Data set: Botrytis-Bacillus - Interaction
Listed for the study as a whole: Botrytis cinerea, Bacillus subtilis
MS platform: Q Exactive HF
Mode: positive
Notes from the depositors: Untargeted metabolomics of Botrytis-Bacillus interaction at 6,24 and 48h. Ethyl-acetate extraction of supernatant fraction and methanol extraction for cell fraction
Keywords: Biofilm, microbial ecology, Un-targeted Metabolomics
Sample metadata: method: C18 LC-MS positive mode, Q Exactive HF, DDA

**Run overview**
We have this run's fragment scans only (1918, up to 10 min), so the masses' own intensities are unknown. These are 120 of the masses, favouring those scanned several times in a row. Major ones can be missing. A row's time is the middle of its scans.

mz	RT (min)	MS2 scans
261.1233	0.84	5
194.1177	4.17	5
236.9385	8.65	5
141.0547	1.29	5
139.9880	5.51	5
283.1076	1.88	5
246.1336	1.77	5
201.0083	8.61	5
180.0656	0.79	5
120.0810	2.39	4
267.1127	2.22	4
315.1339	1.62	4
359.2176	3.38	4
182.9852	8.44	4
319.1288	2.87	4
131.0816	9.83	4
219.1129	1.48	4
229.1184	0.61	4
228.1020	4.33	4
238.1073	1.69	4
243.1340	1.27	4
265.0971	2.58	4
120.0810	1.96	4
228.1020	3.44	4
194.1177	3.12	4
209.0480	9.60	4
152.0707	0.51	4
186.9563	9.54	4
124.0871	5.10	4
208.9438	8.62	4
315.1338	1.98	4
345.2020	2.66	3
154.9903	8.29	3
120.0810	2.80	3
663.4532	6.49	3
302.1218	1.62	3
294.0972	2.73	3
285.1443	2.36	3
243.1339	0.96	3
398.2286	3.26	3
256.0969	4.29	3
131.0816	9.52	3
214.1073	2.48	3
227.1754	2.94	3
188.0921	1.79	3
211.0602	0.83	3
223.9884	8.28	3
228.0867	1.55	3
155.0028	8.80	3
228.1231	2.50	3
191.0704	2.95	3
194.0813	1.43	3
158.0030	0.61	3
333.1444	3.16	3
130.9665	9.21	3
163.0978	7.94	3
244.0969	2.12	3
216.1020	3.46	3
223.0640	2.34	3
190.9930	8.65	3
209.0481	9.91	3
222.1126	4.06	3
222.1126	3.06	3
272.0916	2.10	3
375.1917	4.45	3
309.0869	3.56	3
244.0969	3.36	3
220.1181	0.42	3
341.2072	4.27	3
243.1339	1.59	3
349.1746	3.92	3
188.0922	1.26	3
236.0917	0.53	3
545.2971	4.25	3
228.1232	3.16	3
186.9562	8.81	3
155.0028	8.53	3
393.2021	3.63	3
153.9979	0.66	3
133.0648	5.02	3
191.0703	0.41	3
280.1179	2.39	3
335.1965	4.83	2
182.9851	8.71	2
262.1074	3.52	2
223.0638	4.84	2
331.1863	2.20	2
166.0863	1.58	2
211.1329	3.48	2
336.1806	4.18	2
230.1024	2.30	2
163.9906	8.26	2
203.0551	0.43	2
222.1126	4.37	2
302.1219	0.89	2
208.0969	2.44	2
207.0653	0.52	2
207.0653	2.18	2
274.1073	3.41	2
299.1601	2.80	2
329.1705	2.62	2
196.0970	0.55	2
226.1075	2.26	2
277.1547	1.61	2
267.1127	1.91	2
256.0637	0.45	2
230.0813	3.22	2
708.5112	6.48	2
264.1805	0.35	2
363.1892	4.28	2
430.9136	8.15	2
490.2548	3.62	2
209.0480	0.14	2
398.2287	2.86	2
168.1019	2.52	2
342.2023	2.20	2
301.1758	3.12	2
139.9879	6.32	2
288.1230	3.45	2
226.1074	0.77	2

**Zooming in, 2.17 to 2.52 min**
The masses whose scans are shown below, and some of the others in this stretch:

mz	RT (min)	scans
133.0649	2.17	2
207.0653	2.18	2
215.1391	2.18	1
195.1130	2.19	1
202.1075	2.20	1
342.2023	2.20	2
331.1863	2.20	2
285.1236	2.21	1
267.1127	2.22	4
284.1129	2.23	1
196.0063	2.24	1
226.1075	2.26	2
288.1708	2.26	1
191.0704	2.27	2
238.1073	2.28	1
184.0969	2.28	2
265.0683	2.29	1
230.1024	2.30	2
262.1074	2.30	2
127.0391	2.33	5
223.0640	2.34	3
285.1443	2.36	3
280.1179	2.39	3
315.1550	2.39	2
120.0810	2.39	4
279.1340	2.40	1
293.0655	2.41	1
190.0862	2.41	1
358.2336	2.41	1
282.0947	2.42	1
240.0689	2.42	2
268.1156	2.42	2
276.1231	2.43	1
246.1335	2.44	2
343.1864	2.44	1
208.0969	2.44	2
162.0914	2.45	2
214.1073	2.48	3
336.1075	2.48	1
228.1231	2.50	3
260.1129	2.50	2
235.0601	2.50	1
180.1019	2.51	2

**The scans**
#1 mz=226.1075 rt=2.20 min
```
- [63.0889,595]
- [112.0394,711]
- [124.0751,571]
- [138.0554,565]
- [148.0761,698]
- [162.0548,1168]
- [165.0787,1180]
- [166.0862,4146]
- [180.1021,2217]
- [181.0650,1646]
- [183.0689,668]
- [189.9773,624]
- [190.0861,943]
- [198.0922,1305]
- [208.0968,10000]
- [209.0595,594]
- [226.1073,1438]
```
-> Ion C11H16NO4+, likely [M+H]+ of C11H15NO4; structure open.
Peak assignments:
  112.0394: C5H6NO2+ loss of C6H10O2
  124.0751: C7H10NO+ loss of C4H6O3
  138.0554: C7H8NO2+ loss of C4H8O2
  148.0761: C9H10NO+ loss of C2H6O3
  162.0548: C9H8NO2+
  165.0787: C9H11NO2+•
  166.0862: C9H12NO2+ loss of C2H4O2
  180.1021: C10H14NO2+ loss of CH2O2
  190.0861: C11H12NO2+ loss of 2 H2O
  208.0968: C11H14NO3+ loss of H2O
  226.1073: precursor
Ranked candidates for C11H15NO4 [M+H]+:
  3-(5-amino-2,3-dimethoxyphenyl)propanoic acid, COc1cc(N)cc(CCC(=O)O)c1OC 0.20
  CC(=O)N(C)CC(O)c1ccc(O)c(O)c1 0.08
  something else 0.72

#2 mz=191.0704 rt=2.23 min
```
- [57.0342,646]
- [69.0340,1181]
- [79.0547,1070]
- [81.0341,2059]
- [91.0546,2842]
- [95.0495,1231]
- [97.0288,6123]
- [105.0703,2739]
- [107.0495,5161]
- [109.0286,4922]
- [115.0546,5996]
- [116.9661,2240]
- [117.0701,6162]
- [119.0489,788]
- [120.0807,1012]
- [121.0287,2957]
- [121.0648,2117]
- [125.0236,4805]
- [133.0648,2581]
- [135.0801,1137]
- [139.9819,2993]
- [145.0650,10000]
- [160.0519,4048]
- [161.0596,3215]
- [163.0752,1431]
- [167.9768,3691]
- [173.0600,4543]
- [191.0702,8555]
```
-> Level 4: C11H11O3+.
Peak assignments:
  57.0342: C3H5O+ loss of C8H6O2
  69.0340: C4H5O+ loss of C7H6O2
  79.0547: C6H7+ loss of C5H4O3
  81.0341: C5H5O+ loss of C6H6O2
  91.0546: C7H7+ loss of C4H4O3
  95.0495: C6H7O+ loss of C5H4O2
  97.0288: C5H5O2+ loss of C6H6O
  105.0703: C8H9+ loss of C3H2O3
  107.0495: C7H7O+ loss of C4H4O2
  109.0286: C6H5O2+ loss of C5H6O
  115.0546: C9H7+ loss of C2H4O3
  117.0701: C9H9+ loss of C2H2O3
  119.0489: C8H7O+ loss of C3H4O2
  121.0287: C7H5O2+ loss of C4H6O
  121.0648: C8H9O+ loss of C3H2O2
  125.0236: C6H5O3+ loss of C5H6
  133.0648: C9H9O+ loss of C2H2O2
  135.0801: C9H11O+ loss of C2O2
  145.0650: C10H9O+ loss of CH2O2
  160.0519: C10H8O2+•
  161.0596: C10H9O2+ loss of CH2O
  163.0752: C10H11O2+ loss of CO
  173.0600: C11H9O2+ loss of H2O
  191.0702: precursor

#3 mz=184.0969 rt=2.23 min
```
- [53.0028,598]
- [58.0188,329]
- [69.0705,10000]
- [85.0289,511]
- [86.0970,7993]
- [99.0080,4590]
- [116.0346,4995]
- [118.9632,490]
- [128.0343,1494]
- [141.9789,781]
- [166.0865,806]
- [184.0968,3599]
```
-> Ion formula C9H14NO3+; adduct and structure open. May be an in-source fragment.
Peak assignments:
  53.0028: C3HO+ loss of C6H13NO2
  69.0705: C5H9+ loss of C4H5NO3
  85.0289: C4H5O2+ loss of C5H9NO
  86.0970: C5H12N+ loss of C4H2O3
  99.0080: C4H3O3+ loss of C5H11N
  116.0346: C4H6NO3+ loss of C5H8
  128.0343: C5H6NO3+ loss of C4H8
  166.0865: C9H12NO2+ loss of H2O
  184.0968: precursor

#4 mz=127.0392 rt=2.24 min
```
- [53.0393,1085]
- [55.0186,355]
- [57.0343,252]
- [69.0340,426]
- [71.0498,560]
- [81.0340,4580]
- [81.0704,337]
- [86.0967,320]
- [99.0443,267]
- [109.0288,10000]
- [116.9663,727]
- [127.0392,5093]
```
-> Ion formula C6H7O3+; adduct and structure open.
Peak assignments:
  53.0393: C4H5+ loss of C2H2O3
  69.0340: C4H5O+ loss of C2H2O2
  71.0498: C4H7O+ loss of C2O2
  81.0340: C5H5O+ loss of CH2O2
  109.0288: C6H5O2+ loss of H2O
  127.0392: precursor

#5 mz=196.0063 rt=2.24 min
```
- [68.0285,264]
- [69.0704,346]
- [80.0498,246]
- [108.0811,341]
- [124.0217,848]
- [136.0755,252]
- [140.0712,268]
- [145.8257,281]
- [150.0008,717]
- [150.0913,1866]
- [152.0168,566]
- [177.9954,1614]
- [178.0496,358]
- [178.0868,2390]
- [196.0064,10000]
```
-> Best ion formula, uncertain: C8H6NO3S+. The call may need more than this one scan.

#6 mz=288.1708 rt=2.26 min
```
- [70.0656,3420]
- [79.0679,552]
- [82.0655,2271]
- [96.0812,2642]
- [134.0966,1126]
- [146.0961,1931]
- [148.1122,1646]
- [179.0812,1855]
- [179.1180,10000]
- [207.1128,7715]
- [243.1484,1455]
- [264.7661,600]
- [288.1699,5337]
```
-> Ion formula C16H22N3O2+; adduct and structure open.
Peak assignments:
  70.0656: C4H8N+
  82.0655: C5H8N+
  96.0812: C6H10N+ loss of C10H12N2O2
  134.0966: C9H12N+ loss of C7H10N2O2
  146.0961: C10H12N+ loss of C6H10N2O2
  148.1122: C10H14N+ loss of C6H8N2O2
  179.0812: C9H11N2O2+ loss of C7H11N
  179.1180: C10H15N2O+ loss of C6H7NO
  207.1128: C11H15N2O2+ loss of C5H7N
  288.1699: precursor

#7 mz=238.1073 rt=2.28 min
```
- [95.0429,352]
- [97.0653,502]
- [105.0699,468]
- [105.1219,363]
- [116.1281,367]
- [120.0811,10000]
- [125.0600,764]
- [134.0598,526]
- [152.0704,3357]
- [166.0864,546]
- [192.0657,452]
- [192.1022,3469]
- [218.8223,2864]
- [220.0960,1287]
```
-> Ion C12H16NO4+, likely [M+H]+ of C12H15NO4; structure open. Class: Carboxylic acids and derivatives.
Peak assignments:
  97.0653: C6H9O+ loss of C6H7NO3
  105.0699: C8H9+ loss of C4H7NO4
  120.0811: C8H10N+ loss of C4H6O4
  125.0600: C7H9O2+ loss of C5H7NO2
  134.0598: C8H8NO+ loss of C4H8O3
  152.0704: C8H10NO2+ loss of C4H6O2
  166.0864: C9H12NO2+ loss of C3H4O2
  192.0657: C10H10NO3+ loss of C2H6O
  192.1022: C11H14NO2+ loss of CH2O2

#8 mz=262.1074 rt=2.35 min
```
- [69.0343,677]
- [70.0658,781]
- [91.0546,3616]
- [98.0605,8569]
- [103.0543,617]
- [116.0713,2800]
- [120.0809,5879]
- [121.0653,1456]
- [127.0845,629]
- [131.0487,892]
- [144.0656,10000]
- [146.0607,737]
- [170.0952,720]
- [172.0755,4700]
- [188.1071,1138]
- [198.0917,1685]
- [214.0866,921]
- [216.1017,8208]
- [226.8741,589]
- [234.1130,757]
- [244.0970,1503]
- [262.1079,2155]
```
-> Ion formula C14H16NO4+; adduct and structure open.
Peak assignments:
  69.0343: C4H5O+ loss of C10H11NO3
  70.0658: C4H8N+ loss of C10H8O4
  91.0546: C7H7+ loss of C7H9NO4
  98.0605: C5H8NO+ loss of C9H8O3
  103.0543: C8H7+ loss of C6H9NO4
  116.0713: C5H10NO2+ loss of C9H6O2
  120.0809: C8H10N+ loss of C6H6O4
  121.0653: C8H9O+ loss of C6H7NO3
  131.0487: C9H7O+ loss of C5H9NO3
  144.0656: C6H10NO3+ loss of C8H6O
  146.0607: C9H8NO+ loss of C5H8O3
  172.0755: C11H10NO+ loss of C3H6O3
  188.1071: C12H14NO+ loss of C2H2O3
  198.0917: C13H12NO+ loss of CH2O2 + H2O
  214.0866: C13H12NO2+ loss of CH4O2
  216.1017: C13H14NO2+ loss of CH2O2
  234.1130: C13H16NO3+ loss of CO
  244.0970: C14H14NO3+ loss of H2O
  262.1079: precursor

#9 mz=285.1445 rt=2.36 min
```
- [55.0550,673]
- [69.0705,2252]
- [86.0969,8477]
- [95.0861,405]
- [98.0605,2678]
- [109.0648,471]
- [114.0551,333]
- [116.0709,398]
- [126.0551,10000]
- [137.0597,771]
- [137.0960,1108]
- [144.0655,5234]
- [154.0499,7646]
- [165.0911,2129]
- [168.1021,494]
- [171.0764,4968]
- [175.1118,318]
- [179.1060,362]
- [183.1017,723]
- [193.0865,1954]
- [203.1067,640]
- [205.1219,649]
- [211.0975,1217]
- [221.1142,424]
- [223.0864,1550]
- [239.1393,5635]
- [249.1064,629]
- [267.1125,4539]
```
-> Best ion formula, uncertain: C13H21N2O5+.
Peak assignments:
  55.0550: C4H7+
  69.0705: C5H9+
  86.0969: C5H12N+ loss of C8H9NO5
  95.0861: C7H11+ loss of C6H10N2O5
  98.0605: C5H8NO+ loss of C8H13NO4
  109.0648: C7H9O+ loss of C6H12N2O4
  126.0551: C6H8NO2+ loss of C7H13NO3
  137.0597: C8H9O2+ loss of C5H12N2O3
  137.0960: C9H13O+ loss of C4H8N2O4
  144.0655: C6H10NO3+ loss of C7H11NO2
  154.0499: C7H8NO3+ loss of C6H13NO2
  165.0911: C10H13O2+ loss of C3H8N2O3
  168.1021: C9H14NO2+ loss of C4H7NO3
  171.0764: C7H11N2O3+ loss of C6H10O2
  183.1017: C10H15O3+ loss of C3H6N2O2
  193.0865: C11H13O3+ loss of C2H8N2O2
  211.0975: C11H15O4+ loss of C2H6N2O
  221.1142: C8H17N2O5+ loss of C5H4
  239.1393: C12H19N2O3+ loss of CH2O2
Ranked candidates for C13H20N2O5 [M+H]+:
  CCC(C)C(NC(=O)CCN1C(=O)CCC1=O)C(=O)O 0.06
  CCC(C)C(NC(=O)C(C)N1C(=O)CCC1=O)C(=O)O 0.04
  something else 0.90

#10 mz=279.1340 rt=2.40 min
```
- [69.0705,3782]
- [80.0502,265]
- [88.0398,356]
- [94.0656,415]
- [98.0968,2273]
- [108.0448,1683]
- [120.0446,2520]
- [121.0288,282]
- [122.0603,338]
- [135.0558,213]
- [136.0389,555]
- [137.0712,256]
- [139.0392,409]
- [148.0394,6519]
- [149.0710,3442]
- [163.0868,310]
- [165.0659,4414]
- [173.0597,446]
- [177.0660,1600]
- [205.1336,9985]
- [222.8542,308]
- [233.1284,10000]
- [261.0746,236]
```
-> Best ion formula, uncertain: C14H19N2O4+.
Peak assignments:
  69.0705: C5H9+
  94.0656: C6H8N+ loss of C8H11NO4
  98.0968: C6H12N+ loss of C8H7NO4
  108.0448: C6H6NO+ loss of C8H13NO3
  120.0446: C7H6NO+ loss of C7H13NO3
  136.0389: C7H6NO2+ loss of C7H13NO2
  139.0392: C7H7O3+ loss of C7H12N2O
  148.0394: C8H6NO2+ loss of C6H13NO2
  149.0710: C8H9N2O+ loss of C6H10O3
  165.0659: C8H9N2O2+ loss of C6H10O2
  173.0597: C11H9O2+ loss of C3H10N2O2
  177.0660: C9H9N2O2+ loss of C5H10O2
  205.1336: C12H17N2O+ loss of C2H2O3
  233.1284: C13H17N2O2+ loss of CH2O2

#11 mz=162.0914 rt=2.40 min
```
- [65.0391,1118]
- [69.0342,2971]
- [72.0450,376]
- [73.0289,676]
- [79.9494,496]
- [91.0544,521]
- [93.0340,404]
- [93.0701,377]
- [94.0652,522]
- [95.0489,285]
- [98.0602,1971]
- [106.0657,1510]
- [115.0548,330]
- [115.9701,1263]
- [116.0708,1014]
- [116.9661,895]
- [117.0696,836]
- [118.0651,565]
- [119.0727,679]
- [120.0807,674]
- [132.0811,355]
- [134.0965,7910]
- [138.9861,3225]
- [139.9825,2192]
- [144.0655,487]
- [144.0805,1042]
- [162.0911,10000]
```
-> Ion formula C10H12NO+; adduct and structure open.
Peak assignments:
  65.0391: C5H5+ loss of C5H7NO
  69.0342: C4H5O+ loss of C6H7N
  72.0450: C3H6NO+ loss of C7H6
  91.0544: C7H7+ loss of C3H5NO
  93.0340: C6H5O+ loss of C4H7N
  93.0701: C7H9+ loss of C3H3NO
  94.0652: C6H8N+ loss of C4H4O
  98.0602: C5H8NO+ loss of C5H4
  106.0657: C7H8N+ loss of C3H4O
  115.0548: C9H7+ loss of CH5NO
  117.0696: C9H9+ loss of CH3NO
  118.0651: C8H8N+ loss of C2H4O
  120.0807: C8H10N+ loss of C2H2O
  132.0811: C9H10N+ loss of CH2O
  134.0965: C9H12N+ loss of CO
  144.0805: C10H10N+ loss of H2O
  162.0911: precursor

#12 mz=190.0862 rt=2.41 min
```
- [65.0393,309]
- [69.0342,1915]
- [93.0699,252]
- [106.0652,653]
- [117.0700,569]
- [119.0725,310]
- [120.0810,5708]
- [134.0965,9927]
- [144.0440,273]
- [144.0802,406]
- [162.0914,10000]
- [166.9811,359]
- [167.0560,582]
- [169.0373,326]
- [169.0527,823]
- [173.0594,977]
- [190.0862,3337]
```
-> Ion formula C11H12NO2+; adduct and structure open.
Peak assignments:
  69.0342: C4H5O+ loss of C7H7NO
  106.0652: C7H8N+ loss of C4H4O2
  117.0700: C9H9+ loss of C2H3NO2
  120.0810: C8H10N+ loss of C3H2O2
  134.0965: C9H12N+ loss of C2O2
  144.0802: C10H10N+ loss of CH2O2
  162.0914: C10H12NO+ loss of CO
  173.0594: C11H9O2+ loss of NH3
  190.0862: precursor
Ranked candidates for C11H11NO2 [M+H]+:
  N-(4-formylphenyl)-2-methylprop-2-enamide, C=C(C)C(=O)Nc1ccc(C=O)cc1 0.27
  something else 0.73

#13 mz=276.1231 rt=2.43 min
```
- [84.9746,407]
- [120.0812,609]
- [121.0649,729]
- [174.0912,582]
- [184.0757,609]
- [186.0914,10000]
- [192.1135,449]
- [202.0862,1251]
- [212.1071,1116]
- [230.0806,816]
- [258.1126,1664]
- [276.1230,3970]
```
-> Ion formula C15H18NO4+; adduct and structure open.
Peak assignments:
  120.0812: C8H10N+ loss of C7H8O4
  121.0649: C8H9O+ loss of C7H9NO3
  174.0912: C11H12NO+ loss of C4H6O3
  184.0757: C12H10NO+ loss of C3H8O3
  186.0914: C12H12NO+ loss of C3H6O3
  202.0862: C12H12NO2+ loss of C3H6O2
  212.1071: C14H14NO+ loss of CH2O2 + H2O
  230.0806: C13H12NO3+ loss of C2H6O
  258.1126: C15H16NO3+ loss of H2O
  276.1230: precursor

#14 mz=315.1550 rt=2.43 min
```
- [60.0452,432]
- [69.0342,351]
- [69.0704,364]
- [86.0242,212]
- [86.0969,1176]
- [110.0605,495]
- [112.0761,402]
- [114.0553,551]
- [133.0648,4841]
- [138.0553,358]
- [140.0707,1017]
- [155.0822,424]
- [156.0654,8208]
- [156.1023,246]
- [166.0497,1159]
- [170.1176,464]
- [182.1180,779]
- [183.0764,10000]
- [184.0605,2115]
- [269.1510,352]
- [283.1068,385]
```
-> Best ion formula, uncertain: C14H23N2O6+.
Peak assignments:
  60.0452: C2H6NO+
  86.0969: C5H12N+
  110.0605: C6H8NO+
  112.0761: C6H10NO+
  114.0553: C5H8NO2+
  133.0648: C9H9O+ loss of C5H14N2O5
  140.0707: C7H10NO2+ loss of C7H13NO4
  155.0822: C7H11N2O2+ loss of C7H12O4
  156.0654: C7H10NO3+ loss of C7H13NO3
  166.0497: C8H8NO3+ loss of C6H15NO3
  170.1176: C9H16NO2+ loss of C5H7NO4
  182.1180: C10H16NO2+ loss of C4H7NO4
  183.0764: C8H11N2O3+ loss of C6H12O3
  184.0605: C8H10NO4+ loss of C6H13NO2

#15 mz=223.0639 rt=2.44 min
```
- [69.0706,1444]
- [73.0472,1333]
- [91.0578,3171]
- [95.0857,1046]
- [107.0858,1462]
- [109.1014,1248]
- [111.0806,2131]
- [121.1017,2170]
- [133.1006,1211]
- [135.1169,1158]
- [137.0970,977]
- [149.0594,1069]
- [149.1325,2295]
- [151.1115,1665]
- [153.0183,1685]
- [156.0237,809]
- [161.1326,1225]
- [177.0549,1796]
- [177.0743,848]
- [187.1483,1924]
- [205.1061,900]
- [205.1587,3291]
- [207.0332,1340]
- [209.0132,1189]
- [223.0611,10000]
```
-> Likely metal adduct ion. This scan alone may not settle the call.

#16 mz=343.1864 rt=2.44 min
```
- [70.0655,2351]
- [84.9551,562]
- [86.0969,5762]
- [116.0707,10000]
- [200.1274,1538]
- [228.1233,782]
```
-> Ion C16H27N2O6+, likely [M+H]+ of C16H26N2O6; structure open. Class: Carboxylic acids and derivatives.
Peak assignments:
  70.0655: C4H8N+
  86.0969: C5H12N+
  116.0707: C5H10NO2+
  228.1233: C11H18NO4+ loss of C5H9NO2
Ranked candidates for C16H26N2O6 [M+H]+:
  CCC(C)C(NC(=O)CCCC(=O)O)C(=O)N1CCCC1C(=O)O (in silico) 0.12
  something else 0.88

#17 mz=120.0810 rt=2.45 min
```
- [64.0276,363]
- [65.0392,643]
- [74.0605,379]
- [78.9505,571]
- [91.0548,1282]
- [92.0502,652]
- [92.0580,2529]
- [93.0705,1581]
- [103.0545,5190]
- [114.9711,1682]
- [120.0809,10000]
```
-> Ion formula C8H10N+; adduct and structure open.
Peak assignments:
  65.0392: C5H5+ loss of C3H5N
  91.0548: C7H7+ loss of CH3N
  92.0502: C6H6N+ loss of C2H4
  93.0705: C7H9+ loss of HCN
  103.0545: C8H7+ loss of NH3
  120.0809: precursor

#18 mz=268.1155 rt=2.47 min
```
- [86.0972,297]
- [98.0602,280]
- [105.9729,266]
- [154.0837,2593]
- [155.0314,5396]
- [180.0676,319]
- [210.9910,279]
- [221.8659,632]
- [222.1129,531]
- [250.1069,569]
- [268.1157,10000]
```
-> Ion C11H19NNaO5+, likely [M+Na]+ of C11H19NO5; structure open. Class: Carboxylic acids and derivatives.
Peak assignments:
  86.0972: C5H12N+ loss of C6H7NaO5
  98.0602: C5H8NO+ loss of C6H11NaO4
  154.0837: C6H13NNaO2+ loss of C5H6O3
  155.0314: C5H8NaO4+ loss of C6H11NO
  268.1157: precursor

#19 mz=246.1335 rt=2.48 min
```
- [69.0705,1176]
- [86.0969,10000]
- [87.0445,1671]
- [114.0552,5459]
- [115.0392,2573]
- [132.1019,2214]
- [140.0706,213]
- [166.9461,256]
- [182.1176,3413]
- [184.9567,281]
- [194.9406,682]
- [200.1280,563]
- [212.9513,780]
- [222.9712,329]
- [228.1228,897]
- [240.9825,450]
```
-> Comes out with scan 18, and together they fit one molecule, C11H19NO5, as [M+Na]+ there and [M+H]+ here. That would make the ion C11H20NO5+.
Peak assignments:
  69.0705: C5H9+ loss of C6H11NO5
  86.0969: C5H12N+ loss of C6H8O5
  87.0445: C4H7O2+ loss of C7H13NO3
  114.0552: C5H8NO2+ loss of C6H12O3
  115.0392: C5H7O3+ loss of C6H13NO2
  132.1019: C6H14NO2+ loss of C5H6O3
  140.0706: C7H10NO2+ loss of C4H10O3
  182.1176: C10H16NO2+ loss of CH2O2 + H2O
  200.1280: C10H18NO3+ loss of CH2O2
  228.1228: C11H18NO4+ loss of H2O

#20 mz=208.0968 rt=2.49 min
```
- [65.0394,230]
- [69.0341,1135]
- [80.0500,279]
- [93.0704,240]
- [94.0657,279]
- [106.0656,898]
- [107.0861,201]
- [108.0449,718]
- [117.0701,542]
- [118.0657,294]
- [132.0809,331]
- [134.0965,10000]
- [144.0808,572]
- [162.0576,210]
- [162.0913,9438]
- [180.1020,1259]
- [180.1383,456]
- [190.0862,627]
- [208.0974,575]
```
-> Ion formula C11H14NO3+; adduct and structure open.
Peak assignments:
  69.0341: C4H5O+ loss of C7H9NO2
  106.0656: C7H8N+ loss of C4H6O3
  108.0449: C6H6NO+ loss of C5H8O2
  117.0701: C9H9+ loss of C2H5NO3
  134.0965: C9H12N+ loss of C2H2O3
  144.0808: C10H10N+ loss of CH2O2 + H2O
  162.0913: C10H12NO+ loss of CH2O2
  180.1020: C10H14NO2+ loss of CO
  190.0862: C11H12NO2+ loss of H2O
  208.0974: precursor
Ranked candidates for C11H13NO3 [M+H]+:
  CC(C)C1C(=O)OCc2ccc(C=O)n21 0.15
  something else 0.85

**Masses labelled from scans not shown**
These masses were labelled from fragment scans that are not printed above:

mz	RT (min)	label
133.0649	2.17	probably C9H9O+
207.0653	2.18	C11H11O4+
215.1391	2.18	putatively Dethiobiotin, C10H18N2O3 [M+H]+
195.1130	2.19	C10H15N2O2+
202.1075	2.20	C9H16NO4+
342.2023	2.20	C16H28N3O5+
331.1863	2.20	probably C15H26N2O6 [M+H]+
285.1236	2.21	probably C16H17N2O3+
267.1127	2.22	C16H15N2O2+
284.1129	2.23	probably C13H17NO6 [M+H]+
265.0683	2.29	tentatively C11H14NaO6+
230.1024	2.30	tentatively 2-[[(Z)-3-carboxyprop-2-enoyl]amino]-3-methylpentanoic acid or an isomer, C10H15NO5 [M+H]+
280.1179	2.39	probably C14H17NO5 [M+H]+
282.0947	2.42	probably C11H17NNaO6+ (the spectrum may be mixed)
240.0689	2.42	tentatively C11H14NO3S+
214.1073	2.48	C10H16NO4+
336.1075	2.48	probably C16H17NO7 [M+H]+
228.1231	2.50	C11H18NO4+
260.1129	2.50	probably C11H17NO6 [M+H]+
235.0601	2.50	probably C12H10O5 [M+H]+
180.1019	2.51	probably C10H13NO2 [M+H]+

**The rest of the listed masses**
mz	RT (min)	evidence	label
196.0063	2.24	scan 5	tentatively C8H6NO3S+
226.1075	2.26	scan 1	probably C11H15NO4 [M+H]+
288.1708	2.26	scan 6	C16H22N3O2+
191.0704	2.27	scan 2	C11H11O3+
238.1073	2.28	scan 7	probably C12H15NO4 [M+H]+
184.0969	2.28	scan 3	C9H14NO3+
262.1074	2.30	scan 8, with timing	probably [M+H-H2O]+ of the molecule that gives 280.1179 (C14H17NO5)
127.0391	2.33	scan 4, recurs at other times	C6H7O3+ (perhaps background, or a peak's tail)
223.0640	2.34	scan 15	probably a metal adduct ion
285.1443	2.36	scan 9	tentatively C13H21N2O5+
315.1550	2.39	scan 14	tentatively C14H23N2O6+
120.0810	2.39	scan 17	C8H10N+
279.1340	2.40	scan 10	tentatively C14H19N2O4+
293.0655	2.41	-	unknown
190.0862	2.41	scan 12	C11H12NO2+
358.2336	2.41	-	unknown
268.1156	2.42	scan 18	probably C11H19NO5 [M+Na]+
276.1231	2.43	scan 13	C15H18NO4+
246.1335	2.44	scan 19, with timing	probably [M+H]+ of the molecule that gives 268.1156 (C11H19NO5)
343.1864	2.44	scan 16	probably C16H26N2O6 [M+H]+
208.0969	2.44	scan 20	C11H14NO3+
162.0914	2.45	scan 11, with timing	probably [M+H-H2O]+ of the molecule that gives 180.1019 (C10H13NO2)

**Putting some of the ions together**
- At 2.39 min, 2 masses probably come from one molecule, C14H17NO5: 280.1179 [M+H]+ and 262.1074 [M+H-H2O]+.
- At 2.42 min, 2 masses probably come from one molecule, C11H19NO5: 268.1156 [M+Na]+ and 246.1335 [M+H]+.
- At 2.51 min, 2 masses probably come from one molecule, C10H13NO2: 180.1019 [M+H]+ and 162.0914 [M+H-H2O]+.